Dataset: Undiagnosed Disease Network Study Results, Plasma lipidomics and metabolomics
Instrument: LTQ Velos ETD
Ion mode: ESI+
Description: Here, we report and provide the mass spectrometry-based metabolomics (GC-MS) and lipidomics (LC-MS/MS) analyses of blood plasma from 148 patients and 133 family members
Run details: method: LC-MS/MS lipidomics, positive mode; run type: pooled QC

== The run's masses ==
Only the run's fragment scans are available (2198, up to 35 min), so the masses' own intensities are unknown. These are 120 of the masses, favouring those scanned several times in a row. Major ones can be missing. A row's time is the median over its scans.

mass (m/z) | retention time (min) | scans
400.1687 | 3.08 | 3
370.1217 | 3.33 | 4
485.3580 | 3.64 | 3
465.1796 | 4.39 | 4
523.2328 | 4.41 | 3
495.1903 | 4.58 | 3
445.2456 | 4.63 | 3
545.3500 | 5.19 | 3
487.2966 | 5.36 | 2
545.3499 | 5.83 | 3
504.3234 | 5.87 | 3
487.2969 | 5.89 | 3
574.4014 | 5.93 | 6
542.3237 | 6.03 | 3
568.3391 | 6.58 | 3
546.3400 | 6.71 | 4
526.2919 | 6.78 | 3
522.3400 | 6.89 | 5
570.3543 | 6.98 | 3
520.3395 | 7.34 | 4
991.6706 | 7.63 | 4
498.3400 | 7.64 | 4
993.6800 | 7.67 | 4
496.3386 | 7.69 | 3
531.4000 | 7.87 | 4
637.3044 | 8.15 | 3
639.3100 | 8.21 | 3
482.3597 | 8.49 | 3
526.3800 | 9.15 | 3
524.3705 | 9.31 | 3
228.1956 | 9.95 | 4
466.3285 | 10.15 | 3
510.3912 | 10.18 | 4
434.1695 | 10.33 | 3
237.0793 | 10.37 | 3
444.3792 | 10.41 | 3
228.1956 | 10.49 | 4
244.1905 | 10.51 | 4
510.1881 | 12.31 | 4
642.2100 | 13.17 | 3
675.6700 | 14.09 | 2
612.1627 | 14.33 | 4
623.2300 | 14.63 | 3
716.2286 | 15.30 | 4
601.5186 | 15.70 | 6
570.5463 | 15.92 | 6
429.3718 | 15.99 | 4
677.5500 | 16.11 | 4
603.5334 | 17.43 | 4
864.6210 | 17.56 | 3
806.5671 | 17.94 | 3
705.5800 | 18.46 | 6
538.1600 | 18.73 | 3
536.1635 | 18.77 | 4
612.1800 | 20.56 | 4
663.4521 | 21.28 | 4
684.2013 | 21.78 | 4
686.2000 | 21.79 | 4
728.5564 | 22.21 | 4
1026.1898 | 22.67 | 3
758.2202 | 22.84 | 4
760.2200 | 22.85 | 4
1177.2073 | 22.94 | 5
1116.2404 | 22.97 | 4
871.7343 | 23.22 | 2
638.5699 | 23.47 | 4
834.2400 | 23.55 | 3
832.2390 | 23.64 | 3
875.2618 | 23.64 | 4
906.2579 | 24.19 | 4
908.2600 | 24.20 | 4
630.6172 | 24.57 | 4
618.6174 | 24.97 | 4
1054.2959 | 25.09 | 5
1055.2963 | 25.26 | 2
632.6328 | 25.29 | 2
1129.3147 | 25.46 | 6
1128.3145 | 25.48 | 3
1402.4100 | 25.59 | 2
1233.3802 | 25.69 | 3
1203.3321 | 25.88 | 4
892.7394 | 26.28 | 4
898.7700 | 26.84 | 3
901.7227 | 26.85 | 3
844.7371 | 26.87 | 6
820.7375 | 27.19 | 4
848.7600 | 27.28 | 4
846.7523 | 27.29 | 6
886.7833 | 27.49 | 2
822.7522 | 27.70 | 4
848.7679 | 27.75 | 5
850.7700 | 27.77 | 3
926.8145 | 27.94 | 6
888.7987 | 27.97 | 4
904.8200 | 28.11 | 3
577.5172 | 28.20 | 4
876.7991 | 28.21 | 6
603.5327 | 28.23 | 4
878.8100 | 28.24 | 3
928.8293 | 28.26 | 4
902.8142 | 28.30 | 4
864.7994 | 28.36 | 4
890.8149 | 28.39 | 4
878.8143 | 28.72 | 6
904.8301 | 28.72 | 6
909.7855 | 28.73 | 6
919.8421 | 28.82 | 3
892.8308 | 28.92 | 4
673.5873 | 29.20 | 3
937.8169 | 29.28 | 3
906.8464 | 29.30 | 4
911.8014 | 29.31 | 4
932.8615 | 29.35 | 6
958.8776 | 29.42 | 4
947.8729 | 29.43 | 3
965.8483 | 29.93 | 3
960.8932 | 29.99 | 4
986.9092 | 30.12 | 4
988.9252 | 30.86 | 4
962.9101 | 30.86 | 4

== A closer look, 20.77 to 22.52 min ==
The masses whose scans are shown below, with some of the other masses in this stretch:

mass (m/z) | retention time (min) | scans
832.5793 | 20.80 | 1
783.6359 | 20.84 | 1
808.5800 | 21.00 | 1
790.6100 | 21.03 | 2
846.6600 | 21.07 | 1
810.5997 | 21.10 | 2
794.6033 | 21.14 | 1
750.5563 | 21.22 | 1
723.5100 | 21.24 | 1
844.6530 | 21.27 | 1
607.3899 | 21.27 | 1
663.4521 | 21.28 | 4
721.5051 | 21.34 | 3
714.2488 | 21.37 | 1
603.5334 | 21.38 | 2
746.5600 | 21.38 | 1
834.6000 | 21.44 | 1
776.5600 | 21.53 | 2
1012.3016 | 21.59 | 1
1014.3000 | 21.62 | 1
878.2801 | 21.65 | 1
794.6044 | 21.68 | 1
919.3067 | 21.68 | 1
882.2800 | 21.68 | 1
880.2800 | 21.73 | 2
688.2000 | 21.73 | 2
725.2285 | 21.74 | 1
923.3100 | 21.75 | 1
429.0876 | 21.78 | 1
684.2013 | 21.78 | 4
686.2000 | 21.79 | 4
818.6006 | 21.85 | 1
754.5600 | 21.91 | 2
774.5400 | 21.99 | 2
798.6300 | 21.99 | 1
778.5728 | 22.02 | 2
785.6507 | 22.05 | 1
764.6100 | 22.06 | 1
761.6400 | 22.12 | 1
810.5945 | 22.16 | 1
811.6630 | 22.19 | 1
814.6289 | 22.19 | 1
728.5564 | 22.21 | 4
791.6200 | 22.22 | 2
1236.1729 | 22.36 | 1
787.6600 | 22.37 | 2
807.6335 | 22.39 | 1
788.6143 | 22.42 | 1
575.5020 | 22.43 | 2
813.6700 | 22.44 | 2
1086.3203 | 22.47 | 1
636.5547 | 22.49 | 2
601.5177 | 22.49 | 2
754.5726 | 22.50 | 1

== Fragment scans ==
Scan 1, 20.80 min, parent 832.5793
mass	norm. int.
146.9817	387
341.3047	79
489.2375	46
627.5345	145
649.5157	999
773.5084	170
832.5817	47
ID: A weak lead: PC 38:4, C46H84NO8P, [M+Na]+.
Peak assignments: 146.9817 = C2H5NaO4P+ | 341.3047 = C21H41O3+ | 489.2375 = C25H39NaO6P+ | 627.5345 = C41H71O4+ | 773.5084 = C43H75NaO8P+ | 832.5817 = C46H84NNaO8P+ (precursor)

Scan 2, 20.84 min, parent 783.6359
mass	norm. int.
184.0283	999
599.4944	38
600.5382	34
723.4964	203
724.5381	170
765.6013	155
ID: Probably SM 40:3;O2, C45H87N2O6P, as [M+H]+. A better scan would help confirm this.
Peak assignments: 184.0283 = C8H9O3P+• | 765.6013 = C45H84NO6P+•

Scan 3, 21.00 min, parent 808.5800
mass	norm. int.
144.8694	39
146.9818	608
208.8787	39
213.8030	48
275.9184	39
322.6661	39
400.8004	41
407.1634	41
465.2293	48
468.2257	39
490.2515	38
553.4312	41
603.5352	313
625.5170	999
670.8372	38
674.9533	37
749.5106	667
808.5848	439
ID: Best ion formula, uncertain: C44H84NNaO8P+. Class: Glycerophospholipids.
Peak assignments: 146.9818 = C2H5NaO4P+ | 603.5352 = C39H71O4+ | 749.5106 = C41H75NaO8P+ | 808.5848 = C44H84NNaO8P+ (precursor)

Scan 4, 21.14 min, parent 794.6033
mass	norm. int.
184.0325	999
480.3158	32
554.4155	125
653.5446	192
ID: Best ion formula, uncertain: C46H85NO7P+.

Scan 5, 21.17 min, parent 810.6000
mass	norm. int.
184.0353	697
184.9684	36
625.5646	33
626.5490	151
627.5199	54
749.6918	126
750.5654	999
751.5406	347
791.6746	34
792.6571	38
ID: Best ion formula, uncertain: C46H85NO8P+. Some main peaks are unassigned, so the spectrum may be mixed.

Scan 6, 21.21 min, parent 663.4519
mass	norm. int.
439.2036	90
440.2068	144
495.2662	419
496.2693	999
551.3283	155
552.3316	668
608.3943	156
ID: [M+H]+ of C42H63O4P, probably Tris(2,4-di-tert-butylphenyl)phosphate, CC(C)(C)c1ccc(OP(=O)(Oc2ccc(C(C)(C)C)cc2C(C)(C)C)Oc2ccc(C(C)(C)C)cc2C(C)(C)C)c(C(C)(C)C)c1.

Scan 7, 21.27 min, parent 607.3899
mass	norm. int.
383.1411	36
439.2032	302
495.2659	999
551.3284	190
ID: C38H56O4P+; most likely C38H55O4P as [M+H]+. No structure assigned. Class: Organic phosphoric acids and derivatives.
Peak assignments: 439.2032 = C26H32O4P+ | 495.2659 = C30H40O4P+ | 551.3284 = C34H48O4P+
Possible structures for C38H55O4P [M+H]+ (probability): CC(C)(C)c1ccc(OP(=O)(Oc2ccc(C(C)(C)C)cc2C(C)(C)C)Oc2ccc(C(C)(C)C)cc2C(C)(C)C)cc1 (in silico): 0.16 | (2-tert-butylphenyl) bis(2,4-ditert-butylphenyl) phosphate, CC(C)(C)c1ccc(OP(=O)(Oc2ccccc2C(C)(C)C)Oc2ccc(C(C)(C)C)cc2C(C)(C)C)c(C(C)(C)C)c1: 0.04 | something else: 0.80

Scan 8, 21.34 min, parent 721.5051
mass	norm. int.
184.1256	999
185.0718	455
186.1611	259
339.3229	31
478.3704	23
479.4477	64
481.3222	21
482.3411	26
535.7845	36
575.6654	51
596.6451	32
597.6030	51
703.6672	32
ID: Best ion formula, uncertain: C38H73O12+. A better scan would help confirm this.

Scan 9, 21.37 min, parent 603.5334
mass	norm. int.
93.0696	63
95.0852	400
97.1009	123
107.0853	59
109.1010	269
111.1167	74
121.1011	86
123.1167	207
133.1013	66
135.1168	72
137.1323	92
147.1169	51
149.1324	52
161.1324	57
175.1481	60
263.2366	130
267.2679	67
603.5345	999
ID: C39H71O4+; most likely C39H72O5 as [M+H-H2O]+. No structure assigned. Class: Glycerolipids.
Peak assignments: 93.0696 = C7H9+ | 95.0852 = C7H11+ | 97.1009 = C7H13+ | 107.0853 = C8H11+ | 109.1010 = C8H13+ | 111.1167 = C8H15+ | 121.1011 = C9H13+ | 123.1167 = C9H15+ | 133.1013 = C10H13+ | 135.1168 = C10H15+ | 137.1323 = C10H17+ | 147.1169 = C11H15+ | 149.1324 = C11H17+ | 161.1324 = C12H17+ | 175.1481 = C13H19+ | 263.2366 = C18H31O+ | 267.2679 = C18H35O+ | 603.5345 = C39H71O4+ (precursor)

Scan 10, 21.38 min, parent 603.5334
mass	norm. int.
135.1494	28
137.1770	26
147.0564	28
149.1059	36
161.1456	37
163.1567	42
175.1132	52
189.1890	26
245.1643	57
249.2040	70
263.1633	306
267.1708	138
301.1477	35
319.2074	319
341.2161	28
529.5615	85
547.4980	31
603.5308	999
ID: The ion is C39H71O4+. A better scan would help confirm this.

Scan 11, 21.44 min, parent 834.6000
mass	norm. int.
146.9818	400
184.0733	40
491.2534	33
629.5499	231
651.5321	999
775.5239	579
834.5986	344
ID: Best ion formula, uncertain: C46H86NNaO8P+. Class: Glycerophospholipids.
Peak assignments: 146.9818 = C2H5NaO4P+ | 775.5239 = C43H77NaO8P+ | 834.5986 = C46H86NNaO8P+ (precursor)

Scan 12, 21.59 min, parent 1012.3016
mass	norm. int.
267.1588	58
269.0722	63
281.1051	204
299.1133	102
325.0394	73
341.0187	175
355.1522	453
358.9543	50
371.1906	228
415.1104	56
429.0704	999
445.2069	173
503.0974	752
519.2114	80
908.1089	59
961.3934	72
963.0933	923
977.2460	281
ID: Reads as siloxane background ion. A better scan would help confirm this.

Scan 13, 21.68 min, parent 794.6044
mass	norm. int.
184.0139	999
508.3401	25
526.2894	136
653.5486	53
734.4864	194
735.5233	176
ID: A weak lead: PC 38:3, C46H86NO8P, [M+H-H2O]+. A better scan would help confirm this.

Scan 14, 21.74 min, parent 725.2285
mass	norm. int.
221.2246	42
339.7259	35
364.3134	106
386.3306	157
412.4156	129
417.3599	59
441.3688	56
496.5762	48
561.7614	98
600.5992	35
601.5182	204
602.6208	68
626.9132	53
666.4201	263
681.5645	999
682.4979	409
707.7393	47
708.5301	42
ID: Best ion formula, uncertain: C33H41O18+. A better scan would help confirm this. Some main peaks are unassigned, so the spectrum may be mixed.

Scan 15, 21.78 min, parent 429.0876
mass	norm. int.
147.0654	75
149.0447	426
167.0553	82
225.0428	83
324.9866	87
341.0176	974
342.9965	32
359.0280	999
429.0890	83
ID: Reads as siloxane background ion.

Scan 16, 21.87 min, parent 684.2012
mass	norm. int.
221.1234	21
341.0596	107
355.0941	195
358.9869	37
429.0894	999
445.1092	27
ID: Reads as siloxane background ion. A better scan would help confirm this.

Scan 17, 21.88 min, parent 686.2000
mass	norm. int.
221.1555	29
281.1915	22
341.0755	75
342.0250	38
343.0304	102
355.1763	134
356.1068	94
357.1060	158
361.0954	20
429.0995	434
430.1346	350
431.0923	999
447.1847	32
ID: Reads as siloxane background ion. A better scan would help confirm this.

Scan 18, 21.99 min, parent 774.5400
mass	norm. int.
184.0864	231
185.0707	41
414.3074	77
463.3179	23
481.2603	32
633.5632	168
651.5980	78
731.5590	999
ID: Best ion formula, uncertain: C43H78NNaO7P+. A better scan would help confirm this. Some main peaks are unassigned, so the spectrum may be mixed.

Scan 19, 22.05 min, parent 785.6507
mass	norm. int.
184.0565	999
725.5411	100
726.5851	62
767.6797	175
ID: The ion is C45H90N2O6P+. A better scan would help confirm this. Some main peaks are unassigned, so the spectrum may be mixed.

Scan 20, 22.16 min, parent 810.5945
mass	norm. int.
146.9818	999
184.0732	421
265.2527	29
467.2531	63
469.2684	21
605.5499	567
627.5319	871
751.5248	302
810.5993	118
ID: Best ion formula, uncertain: C44H86NNaO8P+. A better scan would help confirm this.
Peak assignments: 146.9818 = C2H5NaO4P+ | 467.2531 = C23H41NaO6P+ | 605.5499 = C39H73O4+ | 751.5248 = C41H77NaO8P+ | 810.5993 = C44H86NNaO8P+ (precursor)

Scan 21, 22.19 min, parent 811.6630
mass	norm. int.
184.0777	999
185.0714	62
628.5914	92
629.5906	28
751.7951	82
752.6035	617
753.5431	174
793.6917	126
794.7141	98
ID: Best ion formula, uncertain: C47H92N2O6P+. A better scan would help confirm this.

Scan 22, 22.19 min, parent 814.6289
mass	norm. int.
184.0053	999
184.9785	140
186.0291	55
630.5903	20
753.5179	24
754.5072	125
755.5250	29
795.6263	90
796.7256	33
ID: Best ion formula, uncertain: C46H89NO8P+. A better scan would help confirm this. Some main peaks are unassigned, so the spectrum may be mixed.

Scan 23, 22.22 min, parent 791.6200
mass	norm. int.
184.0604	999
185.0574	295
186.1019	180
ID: Best ion formula, uncertain: C47H84NO8+.

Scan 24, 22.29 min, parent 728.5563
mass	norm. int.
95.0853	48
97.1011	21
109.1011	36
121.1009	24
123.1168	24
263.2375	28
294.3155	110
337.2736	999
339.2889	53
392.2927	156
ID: The ion is C41H79NO7P+. Class: Glycerophospholipids.
Peak assignments: 95.0853 = C7H11+ | 294.3155 = C20H40N+ | 337.2736 = C21H37O3+ | 339.2889 = C21H39O3+ | 392.2927 = C20H43NO4P+

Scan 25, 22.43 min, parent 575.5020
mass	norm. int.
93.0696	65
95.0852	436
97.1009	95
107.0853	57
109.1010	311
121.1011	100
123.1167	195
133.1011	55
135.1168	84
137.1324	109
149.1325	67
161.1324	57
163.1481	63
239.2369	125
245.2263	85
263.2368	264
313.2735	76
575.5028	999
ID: The ion is C37H67O4+. Class: Glycerolipids.
Peak assignments: 93.0696 = C7H9+ | 95.0852 = C7H11+ | 97.1009 = C7H13+ | 107.0853 = C8H11+ | 109.1010 = C8H13+ | 121.1011 = C9H13+ | 123.1167 = C9H15+ | 133.1011 = C10H13+ | 135.1168 = C10H15+ | 137.1324 = C10H17+ | 149.1325 = C11H17+ | 161.1324 = C12H17+ | 163.1481 = C12H19+ | 239.2369 = C16H31O+ | 245.2263 = C18H29+ | 263.2368 = C18H31O+ | 313.2735 = C19H37O3+ | 575.5028 = C37H67O4+ (precursor)

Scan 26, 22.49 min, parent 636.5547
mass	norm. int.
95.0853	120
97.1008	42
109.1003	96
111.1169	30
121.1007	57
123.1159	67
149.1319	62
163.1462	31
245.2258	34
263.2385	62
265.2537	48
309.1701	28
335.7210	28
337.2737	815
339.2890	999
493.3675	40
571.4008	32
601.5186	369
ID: Level 3: DG 18:1_18:2 | C39H70O5 | [M+NH4]+.
Peak assignments: 95.0853 = C7H11+ | 97.1008 = C7H13+ | 109.1003 = C8H13+ | 121.1007 = C9H13+ | 123.1159 = C9H15+ | 149.1319 = C11H17+ | 337.2737 = C21H37O3+ | 339.2890 = C21H39O3+ | 601.5186 = C39H69O4+

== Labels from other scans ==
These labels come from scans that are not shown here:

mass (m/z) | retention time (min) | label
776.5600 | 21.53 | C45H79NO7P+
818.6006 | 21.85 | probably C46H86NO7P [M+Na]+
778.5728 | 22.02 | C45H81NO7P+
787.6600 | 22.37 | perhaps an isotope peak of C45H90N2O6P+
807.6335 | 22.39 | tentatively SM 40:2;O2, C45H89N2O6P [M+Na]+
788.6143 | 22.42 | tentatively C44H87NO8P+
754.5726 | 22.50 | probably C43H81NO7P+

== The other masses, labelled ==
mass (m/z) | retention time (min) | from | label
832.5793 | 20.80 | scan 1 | tentatively PC 38:4, C46H84NO8P [M+Na]+
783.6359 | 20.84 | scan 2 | likely SM 40:3;O2, C45H87N2O6P [M+H]+
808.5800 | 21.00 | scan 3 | tentatively C44H84NNaO8P+
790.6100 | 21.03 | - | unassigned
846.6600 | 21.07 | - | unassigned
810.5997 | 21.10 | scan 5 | tentatively C46H85NO8P+ (the spectrum may be mixed)
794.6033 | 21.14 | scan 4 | tentatively C46H85NO7P+
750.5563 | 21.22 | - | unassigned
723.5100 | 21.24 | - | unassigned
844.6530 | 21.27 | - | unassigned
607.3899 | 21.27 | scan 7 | probably C38H55O4P [M+H]+
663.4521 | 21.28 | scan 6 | likely Tris(2,4-di-tert-butylphenyl)phosphate, C42H63O4P [M+H]+, usually a lab contaminant
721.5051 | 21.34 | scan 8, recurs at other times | tentatively C38H73O12+ (perhaps background, or a peak's tail)
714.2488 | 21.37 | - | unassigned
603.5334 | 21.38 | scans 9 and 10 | probably C39H72O5 [M+H-H2O]+
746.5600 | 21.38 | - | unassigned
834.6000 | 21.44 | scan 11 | tentatively C46H86NNaO8P+
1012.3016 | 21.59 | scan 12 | probably a siloxane background ion
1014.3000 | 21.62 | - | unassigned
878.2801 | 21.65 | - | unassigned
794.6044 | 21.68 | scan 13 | tentatively PC 38:3, C46H86NO8P [M+H-H2O]+
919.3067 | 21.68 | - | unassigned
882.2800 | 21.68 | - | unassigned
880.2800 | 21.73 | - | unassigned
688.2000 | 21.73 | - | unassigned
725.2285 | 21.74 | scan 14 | tentatively C33H41O18+ (the spectrum may be mixed)
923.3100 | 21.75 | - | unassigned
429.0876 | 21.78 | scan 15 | probably a siloxane background ion
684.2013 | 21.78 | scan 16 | probably a siloxane background ion
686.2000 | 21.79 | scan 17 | probably a siloxane background ion
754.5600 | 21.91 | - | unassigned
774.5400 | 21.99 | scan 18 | tentatively C43H78NNaO7P+ (the spectrum may be mixed)
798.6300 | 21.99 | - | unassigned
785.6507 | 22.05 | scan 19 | probably C45H90N2O6P+ (the spectrum may be mixed)
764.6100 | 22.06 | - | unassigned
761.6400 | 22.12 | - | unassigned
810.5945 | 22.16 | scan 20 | tentatively C44H86NNaO8P+
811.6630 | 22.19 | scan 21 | tentatively C47H92N2O6P+
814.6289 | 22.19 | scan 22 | tentatively C46H89NO8P+ (the spectrum may be mixed)
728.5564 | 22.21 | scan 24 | C41H79NO7P+
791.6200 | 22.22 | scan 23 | perhaps an isotope peak of C47H84NO8+
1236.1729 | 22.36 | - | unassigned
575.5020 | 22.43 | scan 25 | C37H67O4+
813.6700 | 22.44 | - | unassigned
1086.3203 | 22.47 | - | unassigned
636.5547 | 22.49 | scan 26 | DG 18:1_18:2, C39H70O5 [M+NH4]+
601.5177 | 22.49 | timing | probably [M+H-H2O]+ of the molecule that gives 636.5547 (DG 18:1_18:2)

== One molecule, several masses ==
- At 22.49 min, 2 masses probably come from one molecule, DG 18:1_18:2 (C39H70O5): 636.5547 [M+NH4]+ and 601.5177 [M+H-H2O]+.